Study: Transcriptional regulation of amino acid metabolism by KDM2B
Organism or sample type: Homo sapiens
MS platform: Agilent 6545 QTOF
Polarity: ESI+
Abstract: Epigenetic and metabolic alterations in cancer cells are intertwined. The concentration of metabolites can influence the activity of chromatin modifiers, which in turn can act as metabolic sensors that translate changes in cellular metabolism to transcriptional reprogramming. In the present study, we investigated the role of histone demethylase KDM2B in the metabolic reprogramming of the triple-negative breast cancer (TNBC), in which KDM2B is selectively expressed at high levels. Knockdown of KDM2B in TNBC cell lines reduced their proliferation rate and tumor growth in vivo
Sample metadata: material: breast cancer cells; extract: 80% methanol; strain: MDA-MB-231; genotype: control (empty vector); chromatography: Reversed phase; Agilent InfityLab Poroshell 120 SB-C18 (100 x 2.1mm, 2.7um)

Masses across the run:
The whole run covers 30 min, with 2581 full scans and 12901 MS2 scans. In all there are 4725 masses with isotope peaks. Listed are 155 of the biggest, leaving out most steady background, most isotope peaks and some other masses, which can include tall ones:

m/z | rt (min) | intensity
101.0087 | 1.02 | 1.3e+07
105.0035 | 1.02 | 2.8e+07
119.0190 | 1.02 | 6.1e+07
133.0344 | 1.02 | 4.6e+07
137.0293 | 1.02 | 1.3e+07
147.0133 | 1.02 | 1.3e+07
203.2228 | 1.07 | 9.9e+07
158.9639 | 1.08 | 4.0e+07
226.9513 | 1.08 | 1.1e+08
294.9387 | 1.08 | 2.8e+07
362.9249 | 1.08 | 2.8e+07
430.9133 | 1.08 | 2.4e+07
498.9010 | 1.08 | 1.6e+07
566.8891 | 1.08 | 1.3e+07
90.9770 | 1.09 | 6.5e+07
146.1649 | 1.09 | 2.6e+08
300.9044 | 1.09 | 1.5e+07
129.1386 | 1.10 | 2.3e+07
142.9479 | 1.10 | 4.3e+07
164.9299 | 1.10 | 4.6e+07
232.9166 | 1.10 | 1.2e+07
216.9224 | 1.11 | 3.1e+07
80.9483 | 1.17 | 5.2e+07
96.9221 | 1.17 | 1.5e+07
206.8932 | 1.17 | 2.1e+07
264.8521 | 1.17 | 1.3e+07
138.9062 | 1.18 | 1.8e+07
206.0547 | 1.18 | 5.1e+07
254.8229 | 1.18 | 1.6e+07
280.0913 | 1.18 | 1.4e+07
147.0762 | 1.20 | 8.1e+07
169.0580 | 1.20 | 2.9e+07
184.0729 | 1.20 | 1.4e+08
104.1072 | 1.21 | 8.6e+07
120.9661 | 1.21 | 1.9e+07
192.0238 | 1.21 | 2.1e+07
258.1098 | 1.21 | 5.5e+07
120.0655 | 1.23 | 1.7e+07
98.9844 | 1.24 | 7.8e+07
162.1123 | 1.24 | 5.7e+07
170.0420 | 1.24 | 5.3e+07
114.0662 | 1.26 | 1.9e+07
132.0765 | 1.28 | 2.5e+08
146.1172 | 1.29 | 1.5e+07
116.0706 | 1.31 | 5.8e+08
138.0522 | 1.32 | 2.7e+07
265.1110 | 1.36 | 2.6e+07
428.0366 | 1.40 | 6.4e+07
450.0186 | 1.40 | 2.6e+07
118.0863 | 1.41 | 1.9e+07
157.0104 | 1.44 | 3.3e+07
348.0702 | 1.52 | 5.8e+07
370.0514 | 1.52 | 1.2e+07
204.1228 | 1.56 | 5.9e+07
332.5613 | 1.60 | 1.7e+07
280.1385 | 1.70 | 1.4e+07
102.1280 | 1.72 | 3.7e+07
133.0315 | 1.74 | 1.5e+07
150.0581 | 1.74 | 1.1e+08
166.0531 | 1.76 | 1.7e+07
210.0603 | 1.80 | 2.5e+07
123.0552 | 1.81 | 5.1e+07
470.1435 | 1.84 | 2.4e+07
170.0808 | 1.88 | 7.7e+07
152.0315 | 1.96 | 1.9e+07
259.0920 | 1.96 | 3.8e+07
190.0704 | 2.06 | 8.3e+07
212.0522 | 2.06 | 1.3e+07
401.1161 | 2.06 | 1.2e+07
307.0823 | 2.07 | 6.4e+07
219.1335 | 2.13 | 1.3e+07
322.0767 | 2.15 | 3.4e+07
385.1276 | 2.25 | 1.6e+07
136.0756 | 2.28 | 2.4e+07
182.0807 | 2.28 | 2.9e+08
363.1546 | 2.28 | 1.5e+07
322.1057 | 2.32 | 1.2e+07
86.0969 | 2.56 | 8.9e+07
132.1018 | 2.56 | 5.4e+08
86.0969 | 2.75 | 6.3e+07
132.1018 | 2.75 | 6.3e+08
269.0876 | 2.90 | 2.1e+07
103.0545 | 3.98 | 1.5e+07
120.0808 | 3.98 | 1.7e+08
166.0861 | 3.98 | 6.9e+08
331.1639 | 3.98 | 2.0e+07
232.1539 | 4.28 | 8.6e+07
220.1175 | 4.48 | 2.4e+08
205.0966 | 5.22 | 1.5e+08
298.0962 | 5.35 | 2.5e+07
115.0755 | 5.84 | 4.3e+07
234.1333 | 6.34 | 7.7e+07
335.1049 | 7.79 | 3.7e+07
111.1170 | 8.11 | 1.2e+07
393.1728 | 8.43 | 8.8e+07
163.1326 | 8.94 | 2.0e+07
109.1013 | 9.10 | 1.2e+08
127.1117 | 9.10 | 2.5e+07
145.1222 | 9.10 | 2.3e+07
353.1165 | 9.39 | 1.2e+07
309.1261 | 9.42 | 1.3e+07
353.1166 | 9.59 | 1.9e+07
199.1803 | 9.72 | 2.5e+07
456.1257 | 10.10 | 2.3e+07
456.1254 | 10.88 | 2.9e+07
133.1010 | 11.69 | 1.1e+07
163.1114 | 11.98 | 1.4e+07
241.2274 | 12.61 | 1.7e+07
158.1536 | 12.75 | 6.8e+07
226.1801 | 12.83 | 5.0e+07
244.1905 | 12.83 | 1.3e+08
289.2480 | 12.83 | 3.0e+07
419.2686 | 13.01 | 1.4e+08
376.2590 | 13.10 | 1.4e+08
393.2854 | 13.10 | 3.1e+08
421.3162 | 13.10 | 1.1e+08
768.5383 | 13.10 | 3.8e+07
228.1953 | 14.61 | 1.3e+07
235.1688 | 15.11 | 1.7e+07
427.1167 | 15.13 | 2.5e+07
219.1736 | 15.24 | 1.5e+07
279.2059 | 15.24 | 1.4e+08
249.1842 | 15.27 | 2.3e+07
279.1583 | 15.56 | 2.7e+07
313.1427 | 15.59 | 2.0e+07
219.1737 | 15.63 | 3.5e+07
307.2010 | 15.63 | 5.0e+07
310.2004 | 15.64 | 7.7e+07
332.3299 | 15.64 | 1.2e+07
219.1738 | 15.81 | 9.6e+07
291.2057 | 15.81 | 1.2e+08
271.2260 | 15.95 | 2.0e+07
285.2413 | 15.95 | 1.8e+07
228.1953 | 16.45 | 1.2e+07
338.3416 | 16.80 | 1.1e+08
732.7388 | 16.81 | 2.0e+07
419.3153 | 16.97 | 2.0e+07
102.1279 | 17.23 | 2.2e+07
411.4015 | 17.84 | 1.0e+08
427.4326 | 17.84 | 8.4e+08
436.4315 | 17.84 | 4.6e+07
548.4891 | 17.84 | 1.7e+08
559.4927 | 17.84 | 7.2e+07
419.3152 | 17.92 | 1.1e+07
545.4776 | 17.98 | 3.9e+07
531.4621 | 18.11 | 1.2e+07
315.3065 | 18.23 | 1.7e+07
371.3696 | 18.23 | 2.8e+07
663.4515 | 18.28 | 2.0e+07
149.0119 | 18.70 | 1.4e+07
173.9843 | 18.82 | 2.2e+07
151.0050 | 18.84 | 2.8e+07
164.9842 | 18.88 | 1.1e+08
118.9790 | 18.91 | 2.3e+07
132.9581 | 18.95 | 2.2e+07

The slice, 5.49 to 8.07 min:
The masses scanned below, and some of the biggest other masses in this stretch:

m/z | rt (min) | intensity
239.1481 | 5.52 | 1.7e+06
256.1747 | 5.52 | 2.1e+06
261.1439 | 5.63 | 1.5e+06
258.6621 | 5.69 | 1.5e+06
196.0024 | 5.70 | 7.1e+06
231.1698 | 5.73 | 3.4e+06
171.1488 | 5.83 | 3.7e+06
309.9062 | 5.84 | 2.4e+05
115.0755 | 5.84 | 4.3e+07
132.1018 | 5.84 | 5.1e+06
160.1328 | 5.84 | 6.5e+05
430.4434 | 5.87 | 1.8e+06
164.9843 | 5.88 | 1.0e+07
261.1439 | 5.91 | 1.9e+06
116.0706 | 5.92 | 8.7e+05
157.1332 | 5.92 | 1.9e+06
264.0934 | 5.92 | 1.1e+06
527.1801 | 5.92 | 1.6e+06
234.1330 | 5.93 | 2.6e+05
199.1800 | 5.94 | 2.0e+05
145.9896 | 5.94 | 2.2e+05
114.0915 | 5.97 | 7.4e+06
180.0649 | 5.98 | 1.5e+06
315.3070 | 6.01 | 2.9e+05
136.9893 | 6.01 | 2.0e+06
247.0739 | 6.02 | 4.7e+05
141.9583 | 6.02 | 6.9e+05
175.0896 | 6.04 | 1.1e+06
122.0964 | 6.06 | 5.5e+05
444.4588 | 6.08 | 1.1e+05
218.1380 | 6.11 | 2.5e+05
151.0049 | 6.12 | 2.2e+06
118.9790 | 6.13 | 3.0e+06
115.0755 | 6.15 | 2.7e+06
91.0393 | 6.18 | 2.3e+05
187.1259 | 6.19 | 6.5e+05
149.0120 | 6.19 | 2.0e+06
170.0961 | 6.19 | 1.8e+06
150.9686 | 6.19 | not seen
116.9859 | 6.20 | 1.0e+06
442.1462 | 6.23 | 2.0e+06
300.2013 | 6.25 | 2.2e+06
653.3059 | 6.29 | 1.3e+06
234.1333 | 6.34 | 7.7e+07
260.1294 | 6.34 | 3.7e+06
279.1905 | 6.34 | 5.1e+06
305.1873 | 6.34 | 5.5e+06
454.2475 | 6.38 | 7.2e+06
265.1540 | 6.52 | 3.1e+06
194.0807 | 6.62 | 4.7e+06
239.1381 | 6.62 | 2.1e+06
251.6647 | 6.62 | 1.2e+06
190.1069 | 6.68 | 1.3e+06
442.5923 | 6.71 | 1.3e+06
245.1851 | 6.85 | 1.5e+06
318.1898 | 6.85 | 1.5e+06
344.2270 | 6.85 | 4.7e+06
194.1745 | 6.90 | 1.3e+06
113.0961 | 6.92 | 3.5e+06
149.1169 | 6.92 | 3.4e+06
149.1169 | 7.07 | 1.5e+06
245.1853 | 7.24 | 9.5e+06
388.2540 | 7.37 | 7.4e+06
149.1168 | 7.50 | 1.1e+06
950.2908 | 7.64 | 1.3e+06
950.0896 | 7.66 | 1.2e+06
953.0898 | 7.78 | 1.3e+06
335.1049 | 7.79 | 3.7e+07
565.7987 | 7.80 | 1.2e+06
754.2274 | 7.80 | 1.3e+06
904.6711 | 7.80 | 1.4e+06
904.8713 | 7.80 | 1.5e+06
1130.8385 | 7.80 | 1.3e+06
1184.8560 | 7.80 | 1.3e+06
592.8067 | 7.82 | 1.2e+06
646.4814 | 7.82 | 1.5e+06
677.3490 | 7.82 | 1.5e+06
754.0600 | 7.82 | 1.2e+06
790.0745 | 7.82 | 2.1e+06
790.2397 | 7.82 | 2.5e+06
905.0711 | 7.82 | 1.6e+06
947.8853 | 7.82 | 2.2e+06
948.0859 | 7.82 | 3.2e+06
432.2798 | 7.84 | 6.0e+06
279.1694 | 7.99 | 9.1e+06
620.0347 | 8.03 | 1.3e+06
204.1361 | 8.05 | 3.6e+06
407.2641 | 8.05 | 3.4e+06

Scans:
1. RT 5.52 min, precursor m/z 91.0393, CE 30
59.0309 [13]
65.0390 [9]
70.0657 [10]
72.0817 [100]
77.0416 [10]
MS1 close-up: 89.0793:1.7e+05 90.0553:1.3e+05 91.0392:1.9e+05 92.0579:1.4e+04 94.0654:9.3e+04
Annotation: No annotation.

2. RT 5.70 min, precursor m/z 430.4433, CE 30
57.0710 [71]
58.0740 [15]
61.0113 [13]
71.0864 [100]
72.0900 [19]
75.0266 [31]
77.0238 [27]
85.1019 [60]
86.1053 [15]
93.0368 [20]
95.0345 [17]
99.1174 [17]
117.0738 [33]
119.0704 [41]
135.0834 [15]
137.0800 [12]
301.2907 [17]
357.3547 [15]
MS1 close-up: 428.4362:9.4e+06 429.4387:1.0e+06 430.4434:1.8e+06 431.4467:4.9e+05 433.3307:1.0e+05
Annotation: Fragments with one fitting formula: 119.0704 C5H11O3+, 99.1174 C7H15+, 85.1019 C6H13+, 77.0238 C2H5O3+, 71.0864 C5H11+.

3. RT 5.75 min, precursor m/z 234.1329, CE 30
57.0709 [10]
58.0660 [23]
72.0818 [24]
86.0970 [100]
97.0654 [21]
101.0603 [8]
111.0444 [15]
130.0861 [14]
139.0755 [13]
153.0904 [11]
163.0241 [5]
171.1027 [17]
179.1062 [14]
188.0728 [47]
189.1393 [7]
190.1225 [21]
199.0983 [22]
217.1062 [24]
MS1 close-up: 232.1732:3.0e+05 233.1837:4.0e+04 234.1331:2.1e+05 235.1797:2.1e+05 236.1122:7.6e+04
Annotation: Composition C10H20NO5+; not identified further. Estimated probability 0.93.
Assigned peaks:
  171.1027 C9H15O3+ (CH5NO2 lost)
  139.0755 C8H11O2+
  111.0444 C6H7O2+
  101.0603 C5H9O2+
  97.0654 C6H9O+
  57.0709 C4H9+

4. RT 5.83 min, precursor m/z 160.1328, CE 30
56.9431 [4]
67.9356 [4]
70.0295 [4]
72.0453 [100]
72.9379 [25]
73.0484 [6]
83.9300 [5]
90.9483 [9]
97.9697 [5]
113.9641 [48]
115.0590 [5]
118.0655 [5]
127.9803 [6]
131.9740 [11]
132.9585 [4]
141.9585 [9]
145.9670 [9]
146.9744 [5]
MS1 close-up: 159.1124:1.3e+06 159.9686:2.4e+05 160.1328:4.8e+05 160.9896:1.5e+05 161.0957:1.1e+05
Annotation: Composition C8H18NO2+; not identified further. Estimated probability 0.96.
Assigned peaks:
  72.0453 C3H6NO+ (C5H12O lost)

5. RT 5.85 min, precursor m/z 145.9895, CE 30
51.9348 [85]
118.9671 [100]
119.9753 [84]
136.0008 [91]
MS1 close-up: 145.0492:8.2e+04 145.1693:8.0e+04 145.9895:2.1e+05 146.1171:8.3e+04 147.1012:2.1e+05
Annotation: Likely inorganic or metal-containing ion. Estimated probability 0.65.

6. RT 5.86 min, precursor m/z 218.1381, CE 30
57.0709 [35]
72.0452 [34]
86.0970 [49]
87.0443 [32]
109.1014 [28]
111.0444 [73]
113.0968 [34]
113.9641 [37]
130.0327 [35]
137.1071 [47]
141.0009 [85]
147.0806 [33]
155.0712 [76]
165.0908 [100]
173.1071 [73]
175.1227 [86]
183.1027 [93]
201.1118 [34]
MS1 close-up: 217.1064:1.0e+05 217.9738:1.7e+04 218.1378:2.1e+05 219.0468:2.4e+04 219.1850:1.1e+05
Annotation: Composition C10H20NO4+; not identified further. Estimated probability 0.96.
Assigned peaks:
  183.1027 C10H15O3+ (H2O + NH3 lost)
  165.0908 C10H13O2+ (2 H2O + NH3 lost)
  155.0712 C8H11O3+
  147.0806 C10H11O+
  113.0968 C7H13O+
  111.0444 C6H7O2+
  109.1014 C8H13+
  87.0443 C4H7O2+
  57.0709 C4H9+

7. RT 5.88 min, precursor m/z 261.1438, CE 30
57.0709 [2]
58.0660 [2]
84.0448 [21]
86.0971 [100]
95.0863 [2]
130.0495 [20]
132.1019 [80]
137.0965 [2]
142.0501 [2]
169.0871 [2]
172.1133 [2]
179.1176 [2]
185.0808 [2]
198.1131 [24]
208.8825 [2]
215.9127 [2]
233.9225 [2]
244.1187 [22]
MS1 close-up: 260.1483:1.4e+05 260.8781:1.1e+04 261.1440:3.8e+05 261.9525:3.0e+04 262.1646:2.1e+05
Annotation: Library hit: gamma-Glutamylleucine; C11H20N2O5; [M+H]+; CC(C)CC(N=C(O)CCC(N)C(=O)O)C(=O)O. No standard was run, so an isomer is possible.
Assigned peaks:
  244.1187 C11H18NO5+ (NH3 lost)
  198.1131 C10H16NO3+ (CH5NO2 lost)
  169.0871 C9H13O3+ (C2H8N2O2 lost)
  142.0501 C6H8NO3+
  132.1019 C6H14NO2+
  130.0495 C5H8NO3+
  86.0971 C5H12N+
  84.0448 C4H6NO+

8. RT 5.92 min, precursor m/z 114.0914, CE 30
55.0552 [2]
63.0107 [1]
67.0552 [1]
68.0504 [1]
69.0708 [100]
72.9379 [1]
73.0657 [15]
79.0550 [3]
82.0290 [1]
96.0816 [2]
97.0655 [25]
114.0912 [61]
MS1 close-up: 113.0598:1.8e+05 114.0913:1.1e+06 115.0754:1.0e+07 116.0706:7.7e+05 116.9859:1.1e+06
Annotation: Composition C6H12NO+; not identified further. Estimated probability 1.00.
Assigned peaks:
  114.0912 C6H12NO+ (precursor)
  97.0655 C6H9O+ (NH3 lost)
  73.0657 C4H9O+ (C2H3N lost)
  69.0708 C5H9+ (CH3NO lost)

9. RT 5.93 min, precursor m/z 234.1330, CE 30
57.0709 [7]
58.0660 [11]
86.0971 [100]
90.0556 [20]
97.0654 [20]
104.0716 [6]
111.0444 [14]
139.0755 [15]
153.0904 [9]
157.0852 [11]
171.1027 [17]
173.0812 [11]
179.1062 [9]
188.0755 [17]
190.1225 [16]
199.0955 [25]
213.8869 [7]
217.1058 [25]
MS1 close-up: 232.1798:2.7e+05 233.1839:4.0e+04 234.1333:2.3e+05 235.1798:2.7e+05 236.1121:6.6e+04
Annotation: Composition C10H20NO5+; not identified further. Estimated probability 0.93.
Assigned peaks:
  173.0812 C8H13O4+ (C2H7NO lost)
  171.1027 C9H15O3+ (CH5NO2 lost)
  139.0755 C8H11O2+
  111.0444 C6H7O2+
  97.0654 C6H9O+
  57.0709 C4H9+

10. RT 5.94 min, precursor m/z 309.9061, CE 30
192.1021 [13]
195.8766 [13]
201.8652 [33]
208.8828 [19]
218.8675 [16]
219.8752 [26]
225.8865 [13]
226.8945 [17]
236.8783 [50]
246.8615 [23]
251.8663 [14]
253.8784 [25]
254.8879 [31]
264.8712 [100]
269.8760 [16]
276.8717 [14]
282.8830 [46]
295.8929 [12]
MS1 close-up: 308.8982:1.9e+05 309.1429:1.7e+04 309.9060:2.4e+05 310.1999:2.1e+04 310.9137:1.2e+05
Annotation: Likely inorganic or metal-containing ion. Estimated probability 0.80.

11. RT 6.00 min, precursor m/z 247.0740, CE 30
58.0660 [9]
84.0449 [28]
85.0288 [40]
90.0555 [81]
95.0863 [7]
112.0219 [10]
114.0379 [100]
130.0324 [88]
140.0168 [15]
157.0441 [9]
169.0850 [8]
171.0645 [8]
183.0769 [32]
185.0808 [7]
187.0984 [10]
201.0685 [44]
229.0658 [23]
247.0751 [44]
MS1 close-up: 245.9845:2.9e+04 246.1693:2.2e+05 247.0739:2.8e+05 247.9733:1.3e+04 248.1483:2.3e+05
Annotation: Composition C9H15N2O4S+; not identified further. Estimated probability 0.96. Likely class: Carboxylic acids and derivatives.
Assigned peaks:
  247.0751 C9H15N2O4S+ (precursor)
  229.0658 C9H13N2O3S+ (H2O lost)
  183.0769 C8H11N2O3+ (CH4OS lost)
  157.0441 C6H9N2OS+ (C3H6O3 lost)
  140.0168 C6H6NOS+
  130.0324 C5H8NOS+
  114.0379 C5H8NS+
  112.0219 C5H6NS+
  95.0863 C7H11+
  90.0555 C3H8NO2+
  85.0288 C4H5O2+
  84.0449 C4H6NO+
  58.0660 C3H8N+

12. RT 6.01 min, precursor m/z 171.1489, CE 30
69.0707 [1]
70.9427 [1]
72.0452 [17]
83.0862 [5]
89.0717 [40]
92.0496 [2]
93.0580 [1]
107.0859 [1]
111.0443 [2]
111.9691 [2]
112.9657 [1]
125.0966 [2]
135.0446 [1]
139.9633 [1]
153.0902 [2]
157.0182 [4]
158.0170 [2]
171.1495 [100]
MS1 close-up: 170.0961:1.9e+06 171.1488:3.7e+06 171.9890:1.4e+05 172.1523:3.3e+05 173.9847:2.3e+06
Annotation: Tentatively 3-Cyclohexyl-1,1-dimethylurea, CN(C)C(=O)NC1CCCCC1 (C9H18N2O, [M+H]+). Estimated probability 0.64.
Ranked candidates for C9H18N2O [M+H]+:
  3-Cyclohexyl-1,1-dimethylurea, CN(C)C(=O)NC1CCCCC1, p=0.64
  not listed, p=0.36
Assigned peaks:
  171.1495 C9H19N2O+ (precursor)
  125.0966 C8H13O+ (CH6N2 lost)
  92.0496 C6H6N+
  89.0717 C3H9N2O+ (C6H10 lost)
  83.0862 C6H11+ (C3H8N2O lost)
  72.0452 C3H6NO+ (C6H13N lost)

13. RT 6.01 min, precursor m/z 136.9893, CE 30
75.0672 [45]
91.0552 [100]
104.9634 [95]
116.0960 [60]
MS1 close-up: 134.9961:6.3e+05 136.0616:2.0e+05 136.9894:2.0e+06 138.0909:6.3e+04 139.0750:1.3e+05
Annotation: Likely iron adduct ion: FeC2H9O3+. A better scan would help confirm this. Estimated probability 0.93.

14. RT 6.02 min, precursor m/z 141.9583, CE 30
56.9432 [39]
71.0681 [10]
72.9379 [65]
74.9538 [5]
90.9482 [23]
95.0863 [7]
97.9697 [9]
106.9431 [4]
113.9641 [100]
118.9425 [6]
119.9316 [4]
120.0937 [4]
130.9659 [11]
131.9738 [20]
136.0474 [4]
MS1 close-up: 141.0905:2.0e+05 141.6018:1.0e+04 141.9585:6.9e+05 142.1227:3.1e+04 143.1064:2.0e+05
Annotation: Likely inorganic or metal-containing ion. Estimated probability 0.80.

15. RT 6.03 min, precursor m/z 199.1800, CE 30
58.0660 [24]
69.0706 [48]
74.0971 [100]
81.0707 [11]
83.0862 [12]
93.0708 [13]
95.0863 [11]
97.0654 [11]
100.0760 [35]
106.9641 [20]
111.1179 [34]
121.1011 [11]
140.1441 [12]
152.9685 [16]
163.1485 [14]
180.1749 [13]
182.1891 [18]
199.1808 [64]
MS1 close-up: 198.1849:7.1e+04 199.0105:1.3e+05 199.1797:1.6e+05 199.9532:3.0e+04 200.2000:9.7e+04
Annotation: C11H23N2O+; most likely C11H22N2O as [M+H]+. No structure assigned. Estimated probability 0.92. Likely class: Organic carbonic acids and derivatives.
Ranked candidates for C11H22N2O [M+H]+:
  3-cyclohexyl-1,1-diethylurea, CCN(CC)C(=O)NC1CCCCC1, p=0.16
  not listed, p=0.84
Assigned peaks:
  199.1808 C11H23N2O+ (precursor)
  140.1441 C9H18N+ (C2H5NO lost)
  121.1011 C9H13+
  111.1179 C8H15+ (C3H8N2O lost)
  100.0760 C5H10NO+ (C6H13N lost)
  97.0654 C6H9O+
  95.0863 C7H11+
  93.0708 C7H9+
  83.0862 C6H11+
  81.0707 C6H9+
  74.0971 C4H12N+
  69.0706 C5H9+
  58.0660 C3H8N+

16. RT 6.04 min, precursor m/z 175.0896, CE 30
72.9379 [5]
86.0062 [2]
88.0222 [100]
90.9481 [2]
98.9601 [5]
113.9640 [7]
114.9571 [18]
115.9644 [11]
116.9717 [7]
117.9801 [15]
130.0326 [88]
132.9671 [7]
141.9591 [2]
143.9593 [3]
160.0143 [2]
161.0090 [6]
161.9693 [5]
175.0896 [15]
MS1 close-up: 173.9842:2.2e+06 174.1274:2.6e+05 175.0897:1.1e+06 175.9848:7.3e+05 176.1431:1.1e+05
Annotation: C7H15N2OS+; most likely C7H14N2OS as [M+H]+. No structure assigned. Estimated probability 0.88.
Ranked candidates for C7H14N2OS [M+H]+:
  N,N-dimethylmorpholine-4-carbothioamide, CN(C)C(=S)N1CCOCC1, p=0.36
  not listed, p=0.64
Assigned peaks:
  175.0896 C7H15N2OS+ (precursor)
  130.0326 C5H8NOS+ (C2H7N lost)
  88.0222 C3H6NS+ (C4H9NO lost)

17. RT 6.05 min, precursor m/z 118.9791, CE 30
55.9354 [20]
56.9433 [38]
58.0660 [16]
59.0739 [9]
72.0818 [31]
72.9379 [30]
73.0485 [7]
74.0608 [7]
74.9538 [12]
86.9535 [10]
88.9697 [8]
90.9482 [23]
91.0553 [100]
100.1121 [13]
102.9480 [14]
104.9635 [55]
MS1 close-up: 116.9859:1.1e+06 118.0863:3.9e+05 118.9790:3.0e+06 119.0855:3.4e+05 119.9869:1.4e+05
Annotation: Likely inorganic or metal-containing ion. A better scan would help confirm this. Estimated probability 0.78.

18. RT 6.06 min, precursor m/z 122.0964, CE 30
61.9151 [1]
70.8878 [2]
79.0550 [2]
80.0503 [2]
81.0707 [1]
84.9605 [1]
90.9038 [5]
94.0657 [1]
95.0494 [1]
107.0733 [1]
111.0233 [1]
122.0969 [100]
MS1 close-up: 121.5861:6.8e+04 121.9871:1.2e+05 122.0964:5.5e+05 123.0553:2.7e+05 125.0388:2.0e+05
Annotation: Composition C8H12N+; not identified further.

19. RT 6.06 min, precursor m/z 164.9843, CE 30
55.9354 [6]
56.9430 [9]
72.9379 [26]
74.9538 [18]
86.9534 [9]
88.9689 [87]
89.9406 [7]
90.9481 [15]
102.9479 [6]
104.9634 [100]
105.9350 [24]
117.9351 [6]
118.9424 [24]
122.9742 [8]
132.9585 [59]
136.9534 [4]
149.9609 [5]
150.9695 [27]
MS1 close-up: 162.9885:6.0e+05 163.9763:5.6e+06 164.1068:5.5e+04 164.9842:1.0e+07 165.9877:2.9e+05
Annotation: Likely inorganic or metal-containing ion. Estimated probability 0.80.

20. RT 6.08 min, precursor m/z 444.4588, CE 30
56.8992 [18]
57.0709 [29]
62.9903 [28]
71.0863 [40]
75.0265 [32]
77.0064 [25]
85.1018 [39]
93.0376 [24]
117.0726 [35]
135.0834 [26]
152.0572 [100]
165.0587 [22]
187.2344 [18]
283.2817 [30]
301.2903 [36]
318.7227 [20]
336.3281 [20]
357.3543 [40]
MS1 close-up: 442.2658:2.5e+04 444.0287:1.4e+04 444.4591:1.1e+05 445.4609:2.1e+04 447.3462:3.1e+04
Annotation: Fragments with one fitting formula: 85.1018 C6H13+, 71.0863 C5H11+.

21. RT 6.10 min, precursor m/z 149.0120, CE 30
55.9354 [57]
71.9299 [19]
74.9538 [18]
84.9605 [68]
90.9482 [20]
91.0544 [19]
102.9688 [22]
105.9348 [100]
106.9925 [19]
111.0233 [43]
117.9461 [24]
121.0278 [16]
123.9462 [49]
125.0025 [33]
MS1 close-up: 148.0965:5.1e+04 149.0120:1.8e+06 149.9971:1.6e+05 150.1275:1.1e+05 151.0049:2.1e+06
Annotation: Likely inorganic or metal-containing ion. Estimated probability 0.80.

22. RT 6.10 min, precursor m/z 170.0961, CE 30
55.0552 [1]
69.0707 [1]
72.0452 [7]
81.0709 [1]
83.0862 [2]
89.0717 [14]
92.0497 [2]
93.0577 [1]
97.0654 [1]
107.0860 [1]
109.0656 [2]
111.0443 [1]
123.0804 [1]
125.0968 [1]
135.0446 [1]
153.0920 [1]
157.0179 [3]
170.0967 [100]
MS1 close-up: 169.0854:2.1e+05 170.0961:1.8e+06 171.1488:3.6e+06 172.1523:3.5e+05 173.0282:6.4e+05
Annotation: Composition C12H12N+; not identified further.

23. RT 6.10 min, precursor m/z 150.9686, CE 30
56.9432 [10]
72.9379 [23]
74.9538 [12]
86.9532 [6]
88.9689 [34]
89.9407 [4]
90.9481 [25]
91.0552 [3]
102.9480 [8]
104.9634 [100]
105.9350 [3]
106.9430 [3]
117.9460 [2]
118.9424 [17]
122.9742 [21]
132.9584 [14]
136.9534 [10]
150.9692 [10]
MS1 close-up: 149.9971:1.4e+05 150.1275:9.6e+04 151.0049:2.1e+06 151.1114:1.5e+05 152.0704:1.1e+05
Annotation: Likely inorganic or metal-containing ion. Estimated probability 0.80.

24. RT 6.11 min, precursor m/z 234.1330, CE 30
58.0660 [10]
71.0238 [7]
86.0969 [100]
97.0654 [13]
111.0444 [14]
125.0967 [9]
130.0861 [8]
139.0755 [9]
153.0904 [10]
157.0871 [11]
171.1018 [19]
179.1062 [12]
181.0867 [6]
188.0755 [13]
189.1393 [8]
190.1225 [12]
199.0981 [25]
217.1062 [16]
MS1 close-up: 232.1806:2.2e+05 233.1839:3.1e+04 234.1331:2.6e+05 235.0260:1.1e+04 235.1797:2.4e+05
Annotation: Composition C10H20NO5+; not identified further. Estimated probability 1.00.
Assigned peaks:
  199.0981 C10H15O4+ (H2O + NH3 lost)
  181.0867 C10H13O3+ (2 H2O + NH3 lost)
  171.1018 C9H15O3+ (CH5NO2 lost)
  157.0871 C8H13O3+ (C2H7NO2 lost)
  139.0755 C8H11O2+
  125.0967 C8H13O+
  111.0444 C6H7O2+
  97.0654 C6H9O+

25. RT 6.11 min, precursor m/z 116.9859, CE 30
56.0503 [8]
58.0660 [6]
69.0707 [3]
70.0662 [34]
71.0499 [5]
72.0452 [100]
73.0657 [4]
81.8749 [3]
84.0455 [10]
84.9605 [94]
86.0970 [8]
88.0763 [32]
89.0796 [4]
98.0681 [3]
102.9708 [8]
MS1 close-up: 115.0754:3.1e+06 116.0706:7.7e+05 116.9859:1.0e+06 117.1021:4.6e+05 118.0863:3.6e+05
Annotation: Neutral losses: CH4O to 84.9605.

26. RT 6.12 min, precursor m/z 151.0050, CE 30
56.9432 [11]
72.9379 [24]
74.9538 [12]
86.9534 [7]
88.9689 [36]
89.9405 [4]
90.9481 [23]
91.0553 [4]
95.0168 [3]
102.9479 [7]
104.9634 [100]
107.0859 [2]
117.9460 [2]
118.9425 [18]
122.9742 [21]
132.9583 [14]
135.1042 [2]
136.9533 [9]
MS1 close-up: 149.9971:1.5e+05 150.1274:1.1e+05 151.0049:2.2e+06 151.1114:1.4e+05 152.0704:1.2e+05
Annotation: Likely inorganic or metal-containing ion. Estimated probability 0.80.

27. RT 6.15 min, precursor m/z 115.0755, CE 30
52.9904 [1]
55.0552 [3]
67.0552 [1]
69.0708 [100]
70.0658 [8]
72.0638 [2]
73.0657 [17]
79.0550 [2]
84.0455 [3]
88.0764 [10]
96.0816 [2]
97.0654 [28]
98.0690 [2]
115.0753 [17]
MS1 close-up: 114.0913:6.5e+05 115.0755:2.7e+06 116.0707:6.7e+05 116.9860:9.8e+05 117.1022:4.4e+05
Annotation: C6H11O2+; most likely C6H10O2 as [M+H]+. No structure assigned. Estimated probability 0.96.
Assigned peaks:
  115.0753 C6H11O2+ (precursor)
  97.0654 C6H9O+ (H2O lost)
  73.0657 C4H9O+ (C2H2O lost)
  69.0708 C5H9+ (CH2O2 lost)

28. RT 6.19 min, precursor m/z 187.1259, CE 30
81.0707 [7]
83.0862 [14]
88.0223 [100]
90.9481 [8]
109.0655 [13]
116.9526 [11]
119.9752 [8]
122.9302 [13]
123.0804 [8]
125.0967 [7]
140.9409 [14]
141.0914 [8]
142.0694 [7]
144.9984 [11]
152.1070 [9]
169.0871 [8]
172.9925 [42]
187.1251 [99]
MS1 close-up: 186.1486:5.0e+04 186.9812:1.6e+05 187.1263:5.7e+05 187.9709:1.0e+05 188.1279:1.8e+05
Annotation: Fragments with one fitting formula: 83.0862 C6H11+, 81.0707 C6H9+.

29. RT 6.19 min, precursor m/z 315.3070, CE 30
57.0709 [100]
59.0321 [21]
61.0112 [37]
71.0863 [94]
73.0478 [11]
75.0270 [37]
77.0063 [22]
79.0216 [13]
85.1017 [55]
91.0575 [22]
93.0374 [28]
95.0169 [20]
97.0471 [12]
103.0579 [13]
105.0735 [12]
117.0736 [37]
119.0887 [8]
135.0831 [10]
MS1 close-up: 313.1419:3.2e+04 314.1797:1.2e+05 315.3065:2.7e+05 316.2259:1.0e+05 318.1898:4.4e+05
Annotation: Fragments with one fitting formula: 85.1017 C6H13+, 71.0863 C5H11+.

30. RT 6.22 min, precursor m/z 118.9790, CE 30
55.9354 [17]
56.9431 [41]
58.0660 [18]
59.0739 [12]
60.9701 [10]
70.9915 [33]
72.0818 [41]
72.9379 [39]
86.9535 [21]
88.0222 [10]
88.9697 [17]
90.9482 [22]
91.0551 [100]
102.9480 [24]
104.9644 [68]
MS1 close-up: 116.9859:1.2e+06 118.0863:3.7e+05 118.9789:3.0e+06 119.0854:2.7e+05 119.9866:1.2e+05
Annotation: Likely inorganic or metal-containing ion. Estimated probability 0.80.

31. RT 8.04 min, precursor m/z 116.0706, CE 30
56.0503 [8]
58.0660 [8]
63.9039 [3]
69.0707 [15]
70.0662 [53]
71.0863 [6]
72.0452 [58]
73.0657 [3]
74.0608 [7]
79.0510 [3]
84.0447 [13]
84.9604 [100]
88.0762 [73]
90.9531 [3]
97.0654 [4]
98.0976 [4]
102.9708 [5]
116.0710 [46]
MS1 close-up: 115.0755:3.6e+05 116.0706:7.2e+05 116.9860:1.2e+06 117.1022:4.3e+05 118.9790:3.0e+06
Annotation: C5H10NO2+; most likely C5H9NO2 as [M+H]+. No structure assigned. Estimated probability 0.89.
Assigned peaks:
  116.0710 C5H10NO2+ (precursor)
  88.0762 C4H10NO+ (CO lost)
  84.0447 C4H6NO+ (CH4O lost)
  74.0608 C3H8NO+ (C2H2O lost)
  72.0452 C3H6NO+ (C2H4O lost)
  70.0662 C4H8N+ (CH2O2 lost)
  58.0660 C3H8N+ (C2H2O2 lost)
  56.0503 C3H6N+ (C2H4O2 lost)

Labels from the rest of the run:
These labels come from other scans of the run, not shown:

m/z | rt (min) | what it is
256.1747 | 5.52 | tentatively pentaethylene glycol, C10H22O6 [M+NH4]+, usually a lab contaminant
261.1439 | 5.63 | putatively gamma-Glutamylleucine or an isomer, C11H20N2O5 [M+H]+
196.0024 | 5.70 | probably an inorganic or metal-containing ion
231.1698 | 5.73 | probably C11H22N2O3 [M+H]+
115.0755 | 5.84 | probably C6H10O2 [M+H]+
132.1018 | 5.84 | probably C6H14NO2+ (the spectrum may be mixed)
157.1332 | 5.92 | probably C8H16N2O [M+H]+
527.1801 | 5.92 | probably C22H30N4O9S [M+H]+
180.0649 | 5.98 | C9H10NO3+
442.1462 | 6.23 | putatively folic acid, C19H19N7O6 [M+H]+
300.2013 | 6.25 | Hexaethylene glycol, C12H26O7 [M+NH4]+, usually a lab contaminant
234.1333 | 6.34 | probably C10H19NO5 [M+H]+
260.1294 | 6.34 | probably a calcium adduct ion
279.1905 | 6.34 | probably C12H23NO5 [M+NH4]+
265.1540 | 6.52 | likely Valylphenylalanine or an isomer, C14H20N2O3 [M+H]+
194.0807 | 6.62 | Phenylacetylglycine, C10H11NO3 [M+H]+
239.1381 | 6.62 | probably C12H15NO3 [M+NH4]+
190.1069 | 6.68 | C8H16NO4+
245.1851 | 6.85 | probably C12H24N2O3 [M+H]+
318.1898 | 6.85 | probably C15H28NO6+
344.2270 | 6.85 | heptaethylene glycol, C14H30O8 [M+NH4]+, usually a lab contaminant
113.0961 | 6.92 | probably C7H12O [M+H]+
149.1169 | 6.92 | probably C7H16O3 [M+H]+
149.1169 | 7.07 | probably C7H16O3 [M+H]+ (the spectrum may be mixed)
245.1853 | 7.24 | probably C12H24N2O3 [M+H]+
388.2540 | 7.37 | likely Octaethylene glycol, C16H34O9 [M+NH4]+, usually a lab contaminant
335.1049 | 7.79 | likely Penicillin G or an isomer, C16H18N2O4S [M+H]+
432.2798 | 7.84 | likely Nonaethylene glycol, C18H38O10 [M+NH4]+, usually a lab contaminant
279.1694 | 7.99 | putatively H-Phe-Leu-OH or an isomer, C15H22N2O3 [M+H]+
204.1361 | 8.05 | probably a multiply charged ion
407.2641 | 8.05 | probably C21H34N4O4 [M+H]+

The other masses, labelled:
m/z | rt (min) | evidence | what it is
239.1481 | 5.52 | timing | probably [M+H]+ of the molecule that gives 256.1747 (tentatively pentaethylene glycol), usually a lab contaminant
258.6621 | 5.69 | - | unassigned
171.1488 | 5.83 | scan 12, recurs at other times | tentatively 3-Cyclohexyl-1,1-dimethylurea, C9H18N2O [M+H]+ (perhaps background, or a peak's tail)
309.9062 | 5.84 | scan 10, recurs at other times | probably an inorganic or metal-containing ion (perhaps background, or a peak's tail)
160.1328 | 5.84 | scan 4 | C8H18NO2+
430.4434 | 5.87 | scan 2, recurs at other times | unassigned (perhaps background, or a peak's tail)
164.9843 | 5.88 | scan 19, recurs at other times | probably an inorganic or metal-containing ion (perhaps background, or a peak's tail)
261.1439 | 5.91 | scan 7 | putatively gamma-Glutamylleucine or an isomer, C11H20N2O5 [M+H]+
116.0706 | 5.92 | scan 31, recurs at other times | probably C5H9NO2 [M+H]+ (perhaps background, or a peak's tail)
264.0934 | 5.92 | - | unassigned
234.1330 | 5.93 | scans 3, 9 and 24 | C10H20NO5+
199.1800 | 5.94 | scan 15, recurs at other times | probably C11H22N2O [M+H]+ (perhaps background, or a peak's tail)
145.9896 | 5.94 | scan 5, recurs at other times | probably an inorganic or metal-containing ion (perhaps background, or a peak's tail)
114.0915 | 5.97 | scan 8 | C6H12NO+
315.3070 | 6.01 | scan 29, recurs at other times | unassigned (perhaps background, or a peak's tail)
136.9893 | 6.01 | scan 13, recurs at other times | probably an iron adduct ion (perhaps background, or a peak's tail)
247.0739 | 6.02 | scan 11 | C9H15N2O4S+
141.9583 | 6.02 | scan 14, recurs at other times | probably an inorganic or metal-containing ion (perhaps background, or a peak's tail)
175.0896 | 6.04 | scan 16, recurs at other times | probably C7H14N2OS [M+H]+ (perhaps background, or a peak's tail)
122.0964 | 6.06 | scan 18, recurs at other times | probably C8H12N+ (perhaps background, or a peak's tail)
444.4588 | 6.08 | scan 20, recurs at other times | unassigned (perhaps background, or a peak's tail)
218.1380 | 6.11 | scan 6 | C10H20NO4+
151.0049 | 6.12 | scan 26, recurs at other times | probably an inorganic or metal-containing ion (perhaps background, or a peak's tail)
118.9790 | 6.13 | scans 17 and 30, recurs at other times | probably an inorganic or metal-containing ion (perhaps background, or a peak's tail)
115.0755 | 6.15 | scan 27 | probably C6H10O2 [M+H]+
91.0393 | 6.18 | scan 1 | unassigned
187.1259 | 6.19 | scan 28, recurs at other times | unassigned (perhaps background, or a peak's tail)
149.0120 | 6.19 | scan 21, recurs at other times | probably an inorganic or metal-containing ion (perhaps background, or a peak's tail)
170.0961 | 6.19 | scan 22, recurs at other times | probably C12H12N+ (perhaps background, or a peak's tail)
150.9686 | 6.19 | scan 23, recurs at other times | probably an inorganic or metal-containing ion (not in the survey scan, so doubtful) (perhaps background, or a peak's tail)
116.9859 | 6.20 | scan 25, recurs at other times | unassigned (perhaps background, or a peak's tail)
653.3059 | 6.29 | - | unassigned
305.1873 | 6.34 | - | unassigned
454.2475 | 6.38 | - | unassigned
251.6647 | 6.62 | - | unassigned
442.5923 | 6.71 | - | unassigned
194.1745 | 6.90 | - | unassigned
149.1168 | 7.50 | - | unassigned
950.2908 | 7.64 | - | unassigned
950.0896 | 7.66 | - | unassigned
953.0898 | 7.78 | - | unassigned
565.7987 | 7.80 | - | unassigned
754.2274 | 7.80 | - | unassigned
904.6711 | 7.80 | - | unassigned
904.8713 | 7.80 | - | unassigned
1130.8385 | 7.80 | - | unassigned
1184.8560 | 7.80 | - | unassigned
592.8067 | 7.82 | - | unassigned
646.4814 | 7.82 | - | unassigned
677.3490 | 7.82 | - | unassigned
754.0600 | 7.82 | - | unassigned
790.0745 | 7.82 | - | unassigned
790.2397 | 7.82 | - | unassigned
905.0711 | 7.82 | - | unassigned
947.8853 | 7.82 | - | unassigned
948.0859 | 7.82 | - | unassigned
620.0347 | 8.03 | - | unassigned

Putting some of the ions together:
- At 5.52 min, 2 masses probably come from one molecule, tentatively pentaethylene glycol (C10H22O6), usually a lab contaminant: 256.1747 [M+NH4]+ and 239.1481 [M+H]+.